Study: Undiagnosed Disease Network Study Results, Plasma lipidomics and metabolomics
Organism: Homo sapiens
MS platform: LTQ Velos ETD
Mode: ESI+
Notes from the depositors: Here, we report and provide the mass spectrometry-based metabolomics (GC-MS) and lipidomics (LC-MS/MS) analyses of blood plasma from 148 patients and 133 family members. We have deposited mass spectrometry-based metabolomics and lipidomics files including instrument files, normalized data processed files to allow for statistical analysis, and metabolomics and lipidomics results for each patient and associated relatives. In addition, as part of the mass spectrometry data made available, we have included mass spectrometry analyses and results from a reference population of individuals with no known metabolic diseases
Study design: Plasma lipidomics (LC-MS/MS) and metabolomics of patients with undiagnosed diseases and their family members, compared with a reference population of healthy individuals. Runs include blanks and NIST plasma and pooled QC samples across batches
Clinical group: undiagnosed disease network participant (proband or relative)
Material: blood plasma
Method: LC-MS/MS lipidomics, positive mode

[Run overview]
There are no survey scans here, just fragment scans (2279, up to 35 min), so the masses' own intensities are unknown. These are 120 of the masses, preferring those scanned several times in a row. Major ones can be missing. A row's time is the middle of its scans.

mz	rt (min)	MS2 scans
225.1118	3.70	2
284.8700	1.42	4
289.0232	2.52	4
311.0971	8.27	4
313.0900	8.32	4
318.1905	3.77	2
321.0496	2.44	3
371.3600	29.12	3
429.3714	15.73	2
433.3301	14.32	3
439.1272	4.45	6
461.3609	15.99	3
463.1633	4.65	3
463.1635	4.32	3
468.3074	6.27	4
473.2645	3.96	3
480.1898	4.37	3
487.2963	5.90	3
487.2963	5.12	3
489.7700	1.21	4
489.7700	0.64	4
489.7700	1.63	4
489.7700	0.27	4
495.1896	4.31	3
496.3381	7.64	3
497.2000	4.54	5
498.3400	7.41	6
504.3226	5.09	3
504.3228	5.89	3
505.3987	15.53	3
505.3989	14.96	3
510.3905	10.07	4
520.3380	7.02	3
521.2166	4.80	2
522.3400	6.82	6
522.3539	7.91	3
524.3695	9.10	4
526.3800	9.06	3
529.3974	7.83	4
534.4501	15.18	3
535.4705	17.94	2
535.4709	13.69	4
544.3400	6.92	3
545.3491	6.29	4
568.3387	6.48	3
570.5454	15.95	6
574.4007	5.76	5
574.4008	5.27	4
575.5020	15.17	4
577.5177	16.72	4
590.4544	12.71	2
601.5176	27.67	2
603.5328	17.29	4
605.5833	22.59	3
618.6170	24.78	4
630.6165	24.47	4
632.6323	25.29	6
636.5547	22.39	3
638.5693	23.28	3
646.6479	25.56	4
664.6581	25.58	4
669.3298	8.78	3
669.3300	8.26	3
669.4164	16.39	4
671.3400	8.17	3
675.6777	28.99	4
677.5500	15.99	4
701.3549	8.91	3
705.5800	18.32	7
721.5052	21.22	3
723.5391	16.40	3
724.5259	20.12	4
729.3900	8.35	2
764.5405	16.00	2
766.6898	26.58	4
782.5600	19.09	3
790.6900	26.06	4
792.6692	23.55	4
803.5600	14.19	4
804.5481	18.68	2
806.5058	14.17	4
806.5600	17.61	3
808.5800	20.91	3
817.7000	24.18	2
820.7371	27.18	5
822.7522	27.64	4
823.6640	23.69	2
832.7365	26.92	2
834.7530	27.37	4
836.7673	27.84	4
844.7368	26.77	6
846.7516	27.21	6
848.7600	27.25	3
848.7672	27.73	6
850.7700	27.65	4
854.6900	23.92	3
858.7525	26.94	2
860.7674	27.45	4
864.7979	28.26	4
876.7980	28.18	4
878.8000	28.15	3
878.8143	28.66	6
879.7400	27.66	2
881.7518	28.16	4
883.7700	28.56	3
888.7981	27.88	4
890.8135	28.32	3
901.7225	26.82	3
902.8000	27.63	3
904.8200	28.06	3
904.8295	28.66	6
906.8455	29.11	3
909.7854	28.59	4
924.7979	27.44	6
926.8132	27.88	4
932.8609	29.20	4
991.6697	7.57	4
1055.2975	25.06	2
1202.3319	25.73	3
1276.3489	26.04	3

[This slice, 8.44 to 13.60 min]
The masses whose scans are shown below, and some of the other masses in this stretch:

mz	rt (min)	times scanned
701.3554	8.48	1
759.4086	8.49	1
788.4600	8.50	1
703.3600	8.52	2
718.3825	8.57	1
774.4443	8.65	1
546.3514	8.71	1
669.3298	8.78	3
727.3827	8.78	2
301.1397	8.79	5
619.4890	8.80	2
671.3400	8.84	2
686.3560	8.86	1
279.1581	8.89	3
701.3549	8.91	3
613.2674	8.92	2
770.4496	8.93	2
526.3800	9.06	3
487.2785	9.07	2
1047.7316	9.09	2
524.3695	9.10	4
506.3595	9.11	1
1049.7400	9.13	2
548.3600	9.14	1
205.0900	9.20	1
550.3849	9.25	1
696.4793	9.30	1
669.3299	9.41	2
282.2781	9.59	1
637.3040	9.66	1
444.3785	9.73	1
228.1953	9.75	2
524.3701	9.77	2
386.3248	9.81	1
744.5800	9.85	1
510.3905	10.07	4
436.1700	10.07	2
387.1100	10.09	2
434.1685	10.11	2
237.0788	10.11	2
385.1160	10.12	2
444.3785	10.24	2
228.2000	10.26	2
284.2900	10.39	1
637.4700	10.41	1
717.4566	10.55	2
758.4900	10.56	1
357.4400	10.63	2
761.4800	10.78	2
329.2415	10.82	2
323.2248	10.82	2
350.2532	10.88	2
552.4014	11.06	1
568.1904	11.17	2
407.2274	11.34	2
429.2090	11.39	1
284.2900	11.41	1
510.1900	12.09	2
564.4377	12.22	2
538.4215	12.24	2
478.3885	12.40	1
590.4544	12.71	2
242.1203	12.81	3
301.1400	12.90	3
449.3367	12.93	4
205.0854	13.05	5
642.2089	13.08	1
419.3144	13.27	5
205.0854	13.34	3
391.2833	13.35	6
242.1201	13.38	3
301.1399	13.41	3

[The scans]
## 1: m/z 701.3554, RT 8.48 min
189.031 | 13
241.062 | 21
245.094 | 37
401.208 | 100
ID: Best ion formula, uncertain: C35H59O10P2+.

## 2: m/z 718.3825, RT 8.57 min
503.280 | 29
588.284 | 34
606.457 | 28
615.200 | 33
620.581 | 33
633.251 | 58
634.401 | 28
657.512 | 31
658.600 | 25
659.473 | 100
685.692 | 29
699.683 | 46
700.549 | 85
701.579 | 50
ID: Best ion formula, uncertain: C35H62NO10P2+. Another ion of the same compound would help confirm this. Much of the strong signal is not assigned to this ion.

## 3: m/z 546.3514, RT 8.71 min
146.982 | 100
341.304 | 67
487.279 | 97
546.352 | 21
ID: Losses from the precursor: C3H9N to 487.279. Probably LPC 18:0, C26H54NO7P, as [M+Na]+.

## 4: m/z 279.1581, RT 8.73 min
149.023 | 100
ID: [M+H]+ of C16H22O4; a weak lead is Dibutyl phthalate, CCCCOC(=O)c1ccccc1C(=O)OCCCC or something close to it. Likely class: Benzene and substituted derivatives.

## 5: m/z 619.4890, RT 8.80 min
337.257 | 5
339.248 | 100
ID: Best ion formula, uncertain: C36H68NaO6+. A better scan would help confirm this.

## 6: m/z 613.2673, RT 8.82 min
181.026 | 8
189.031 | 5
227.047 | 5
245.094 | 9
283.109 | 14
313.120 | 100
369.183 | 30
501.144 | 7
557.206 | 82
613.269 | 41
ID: Losses from the precursor: C4H8 to 557.206. Ranked ion formulas (unconfirmed): C30H47O9P2+, score 0.27. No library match.

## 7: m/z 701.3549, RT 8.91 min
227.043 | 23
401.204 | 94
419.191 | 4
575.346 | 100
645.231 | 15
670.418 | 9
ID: Best ion formula, uncertain: C35H59O10P2+. A better scan would help confirm this.

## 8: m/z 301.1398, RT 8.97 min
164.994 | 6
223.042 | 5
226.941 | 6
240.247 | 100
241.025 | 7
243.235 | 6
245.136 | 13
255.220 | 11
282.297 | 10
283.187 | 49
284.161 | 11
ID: Best ion formula, uncertain: C16H22NaO4+. A better scan would help confirm this.

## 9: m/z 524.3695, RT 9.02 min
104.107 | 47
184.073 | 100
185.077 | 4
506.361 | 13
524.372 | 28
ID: LPC 18:0, C26H54NO7P, [M+H]+; lysophosphatidylcholine by its class-specific fragments.

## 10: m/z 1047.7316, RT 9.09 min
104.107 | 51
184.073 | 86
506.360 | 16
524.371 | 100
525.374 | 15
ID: Elutes with scan 9, and together they fit one molecule, C26H54NO7P, as [M+H]+ there and [2M+H]+ here. That would make the ion C52H109N2O14P2+.

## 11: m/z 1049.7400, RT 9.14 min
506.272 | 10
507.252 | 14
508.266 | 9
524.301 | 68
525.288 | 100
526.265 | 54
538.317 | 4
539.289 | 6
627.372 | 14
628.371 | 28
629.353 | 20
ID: Best ion formula, uncertain: C52H109N2O14P2+. What was isolated is the M+2 isotope of that ion.

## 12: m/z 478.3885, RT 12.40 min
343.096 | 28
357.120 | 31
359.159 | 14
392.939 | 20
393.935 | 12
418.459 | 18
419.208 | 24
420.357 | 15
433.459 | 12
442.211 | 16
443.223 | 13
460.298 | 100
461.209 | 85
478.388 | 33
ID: Best ion formula, uncertain: C29H52NO4+. A better scan would help confirm this. Much of the strong signal is not assigned to this ion.

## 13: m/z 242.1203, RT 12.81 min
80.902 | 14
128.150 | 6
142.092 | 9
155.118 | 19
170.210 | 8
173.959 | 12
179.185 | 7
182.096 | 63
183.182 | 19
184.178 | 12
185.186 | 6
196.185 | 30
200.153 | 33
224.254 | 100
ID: Best ion formula, uncertain: C12H20NO2S+. A better scan would help confirm this. Much of the strong signal is not assigned to this ion.

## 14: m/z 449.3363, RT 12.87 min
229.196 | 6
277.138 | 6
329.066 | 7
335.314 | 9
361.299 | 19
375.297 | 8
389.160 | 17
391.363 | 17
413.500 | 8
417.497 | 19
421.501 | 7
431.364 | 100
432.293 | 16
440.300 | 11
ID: Best ion formula, uncertain: C26H45N2O4+. A better scan would help confirm this. Much of the strong signal is not assigned to this ion.

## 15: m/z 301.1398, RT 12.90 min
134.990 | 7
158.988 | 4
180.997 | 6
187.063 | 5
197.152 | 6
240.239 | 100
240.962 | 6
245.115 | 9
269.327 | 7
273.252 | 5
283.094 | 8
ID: Best ion formula, uncertain: C16H22NaO4+. A better scan would help confirm this.

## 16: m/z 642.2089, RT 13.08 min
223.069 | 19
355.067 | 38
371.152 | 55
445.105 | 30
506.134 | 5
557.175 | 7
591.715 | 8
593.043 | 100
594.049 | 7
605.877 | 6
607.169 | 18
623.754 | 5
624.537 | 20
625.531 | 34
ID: Likely siloxane background ion. A better scan would help confirm this.

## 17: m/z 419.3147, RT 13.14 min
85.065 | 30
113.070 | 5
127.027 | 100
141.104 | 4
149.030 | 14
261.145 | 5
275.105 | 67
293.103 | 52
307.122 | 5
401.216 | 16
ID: The ion is C26H43O4+. A better scan would help confirm this. Much of the strong signal is not assigned to this ion.

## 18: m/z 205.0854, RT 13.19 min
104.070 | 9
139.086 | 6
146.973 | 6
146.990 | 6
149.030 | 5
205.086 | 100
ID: Best ion formula, uncertain: C12H13O3+.

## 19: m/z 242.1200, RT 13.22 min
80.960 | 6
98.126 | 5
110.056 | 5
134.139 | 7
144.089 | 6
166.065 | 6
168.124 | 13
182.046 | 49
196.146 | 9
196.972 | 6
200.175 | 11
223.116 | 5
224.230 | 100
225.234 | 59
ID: Best ion formula, uncertain: C12H20NO2S+. A better scan would help confirm this. Much of the strong signal is not assigned to this ion.

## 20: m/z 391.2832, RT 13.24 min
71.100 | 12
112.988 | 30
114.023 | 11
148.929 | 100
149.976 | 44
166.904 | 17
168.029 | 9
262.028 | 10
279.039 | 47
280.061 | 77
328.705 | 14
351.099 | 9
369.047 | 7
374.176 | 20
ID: Best ion formula, uncertain: C24H39O4+. A better scan would help confirm this. Much of the strong signal is not assigned to this ion.

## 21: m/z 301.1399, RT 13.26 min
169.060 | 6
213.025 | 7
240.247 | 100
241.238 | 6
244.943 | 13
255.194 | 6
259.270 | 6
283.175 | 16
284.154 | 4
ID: Best ion formula, uncertain: C16H22NaO4+. Another ion of the same compound would help confirm this.

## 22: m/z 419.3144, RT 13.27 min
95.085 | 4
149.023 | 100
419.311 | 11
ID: [M+H]+ of C26H42O4; a weak lead is Diisononyl phthalate, CC(C)CCCCCCOC(=O)c1ccccc1C(=O)OCCCCCCC(C)C or something close to it.

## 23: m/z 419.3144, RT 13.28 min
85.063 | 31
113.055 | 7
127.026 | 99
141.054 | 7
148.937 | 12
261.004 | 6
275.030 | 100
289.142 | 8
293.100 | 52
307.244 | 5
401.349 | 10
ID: The ion is C26H43O4+. A better scan would help confirm this. Much of the strong signal is not assigned to this ion.

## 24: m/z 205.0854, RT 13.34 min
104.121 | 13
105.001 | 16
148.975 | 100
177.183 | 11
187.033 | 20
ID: Best ion formula, uncertain: C12H13O3+. A better scan would help confirm this. Much of the strong signal is not assigned to this ion.

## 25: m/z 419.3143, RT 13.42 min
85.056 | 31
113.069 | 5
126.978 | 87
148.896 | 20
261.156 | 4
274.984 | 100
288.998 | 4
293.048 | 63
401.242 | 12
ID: The ion is C26H43O4+. A better scan would help confirm this. Much of the strong signal is not assigned to this ion.

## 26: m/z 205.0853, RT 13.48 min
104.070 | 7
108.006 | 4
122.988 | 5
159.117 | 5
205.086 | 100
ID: Best ion formula, uncertain: C12H13O3+. A better scan would help confirm this.

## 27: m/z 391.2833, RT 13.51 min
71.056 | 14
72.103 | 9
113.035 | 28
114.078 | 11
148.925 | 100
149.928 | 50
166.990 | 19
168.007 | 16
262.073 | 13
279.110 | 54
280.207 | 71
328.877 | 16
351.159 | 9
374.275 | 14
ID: Best ion formula, uncertain: C24H39O4+. A better scan would help confirm this. Much of the strong signal is not assigned to this ion.

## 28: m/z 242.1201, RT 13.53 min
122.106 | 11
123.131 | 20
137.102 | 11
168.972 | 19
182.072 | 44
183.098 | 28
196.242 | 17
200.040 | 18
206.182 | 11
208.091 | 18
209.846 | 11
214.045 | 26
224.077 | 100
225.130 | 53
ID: Best ion formula, uncertain: C12H20NO2S+. A better scan would help confirm this. Much of the strong signal is not assigned to this ion.

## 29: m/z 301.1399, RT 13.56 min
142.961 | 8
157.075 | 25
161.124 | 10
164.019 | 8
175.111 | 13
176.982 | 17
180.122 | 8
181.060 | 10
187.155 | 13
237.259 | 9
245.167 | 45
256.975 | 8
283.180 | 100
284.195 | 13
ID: The ion is C16H22NaO4+. Another ion of the same compound would help confirm this.

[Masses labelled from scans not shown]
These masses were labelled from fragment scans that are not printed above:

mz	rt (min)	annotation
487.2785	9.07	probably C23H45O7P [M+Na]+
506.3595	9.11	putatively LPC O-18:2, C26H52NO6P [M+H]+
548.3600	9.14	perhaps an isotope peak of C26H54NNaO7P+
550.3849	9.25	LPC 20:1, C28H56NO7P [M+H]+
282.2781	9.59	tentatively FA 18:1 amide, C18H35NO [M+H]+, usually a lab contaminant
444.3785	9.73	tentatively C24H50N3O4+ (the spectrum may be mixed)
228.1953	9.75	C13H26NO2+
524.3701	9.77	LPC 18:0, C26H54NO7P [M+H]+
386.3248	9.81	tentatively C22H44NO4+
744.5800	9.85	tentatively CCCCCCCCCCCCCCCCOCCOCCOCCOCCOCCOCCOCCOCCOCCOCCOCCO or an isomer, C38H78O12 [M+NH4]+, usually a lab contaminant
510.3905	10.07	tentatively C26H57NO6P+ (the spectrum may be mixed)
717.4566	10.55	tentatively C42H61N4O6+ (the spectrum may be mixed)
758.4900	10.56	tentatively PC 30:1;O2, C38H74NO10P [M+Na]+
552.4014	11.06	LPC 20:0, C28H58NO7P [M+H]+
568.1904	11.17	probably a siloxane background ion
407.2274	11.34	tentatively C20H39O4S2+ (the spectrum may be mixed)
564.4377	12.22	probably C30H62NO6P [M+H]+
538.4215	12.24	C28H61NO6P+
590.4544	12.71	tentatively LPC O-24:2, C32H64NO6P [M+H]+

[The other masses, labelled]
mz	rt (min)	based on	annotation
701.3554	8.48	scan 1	tentatively C35H59O10P2+
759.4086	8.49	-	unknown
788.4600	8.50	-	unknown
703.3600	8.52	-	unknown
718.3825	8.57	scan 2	tentatively C35H62NO10P2+ (the spectrum may be mixed)
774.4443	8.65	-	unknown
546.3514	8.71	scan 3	likely LPC 18:0, C26H54NO7P [M+Na]+
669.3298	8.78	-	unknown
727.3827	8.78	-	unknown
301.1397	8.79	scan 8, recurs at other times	tentatively C16H22NaO4+ (perhaps background, or a peak's tail)
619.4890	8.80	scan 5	tentatively C36H68NaO6+
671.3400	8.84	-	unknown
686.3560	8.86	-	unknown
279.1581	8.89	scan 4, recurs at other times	tentatively Dibutyl phthalate or an isomer, C16H22O4 [M+H]+, usually a lab contaminant (perhaps background, or a peak's tail)
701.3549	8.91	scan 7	tentatively C35H59O10P2+
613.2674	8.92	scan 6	unknown
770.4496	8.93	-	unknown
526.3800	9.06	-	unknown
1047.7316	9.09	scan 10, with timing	probably [2M+H]+ of the molecule that gives 524.3695 (LPC 18:0)
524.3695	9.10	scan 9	LPC 18:0, C26H54NO7P [M+H]+
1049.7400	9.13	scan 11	perhaps an isotope peak of C52H109N2O14P2+
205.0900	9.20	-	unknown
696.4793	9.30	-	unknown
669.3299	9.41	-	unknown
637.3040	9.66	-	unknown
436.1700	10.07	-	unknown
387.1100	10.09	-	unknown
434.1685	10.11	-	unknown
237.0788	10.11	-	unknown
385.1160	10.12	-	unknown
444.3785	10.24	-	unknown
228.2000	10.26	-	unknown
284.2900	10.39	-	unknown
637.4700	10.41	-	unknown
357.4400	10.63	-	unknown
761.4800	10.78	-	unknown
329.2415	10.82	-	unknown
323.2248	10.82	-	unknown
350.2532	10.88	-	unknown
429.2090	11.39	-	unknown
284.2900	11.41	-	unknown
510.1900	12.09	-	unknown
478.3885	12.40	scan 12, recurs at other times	tentatively C29H52NO4+ (the spectrum may be mixed) (perhaps background, or a peak's tail)
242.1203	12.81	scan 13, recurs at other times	tentatively C12H20NO2S+ (the spectrum may be mixed) (perhaps background, or a peak's tail)
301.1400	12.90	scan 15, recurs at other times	tentatively C16H22NaO4+ (perhaps background, or a peak's tail)
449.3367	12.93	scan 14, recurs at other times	tentatively C26H45N2O4+ (the spectrum may be mixed) (perhaps background, or a peak's tail)
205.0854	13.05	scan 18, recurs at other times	tentatively C12H13O3+ (perhaps background, or a peak's tail)
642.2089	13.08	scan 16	probably a siloxane background ion
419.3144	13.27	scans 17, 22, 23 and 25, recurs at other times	tentatively Diisononyl phthalate or an isomer, C26H42O4 [M+H]+, usually a lab contaminant (perhaps background, or a peak's tail)
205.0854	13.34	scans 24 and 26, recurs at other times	tentatively C12H13O3+ (the spectrum may be mixed) (perhaps background, or a peak's tail)
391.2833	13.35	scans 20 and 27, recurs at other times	tentatively C24H39O4+ (the spectrum may be mixed) (perhaps background, or a peak's tail)
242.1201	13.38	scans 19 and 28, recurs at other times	tentatively C12H20NO2S+ (the spectrum may be mixed) (perhaps background, or a peak's tail)
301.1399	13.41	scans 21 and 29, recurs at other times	tentatively C16H22NaO4+ (perhaps background, or a peak's tail)

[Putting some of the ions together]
- At 9.10 min, 2 masses probably come from one molecule, LPC 18:0 (C26H54NO7P): 524.3695 [M+H]+ and 1047.7316 [2M+H]+.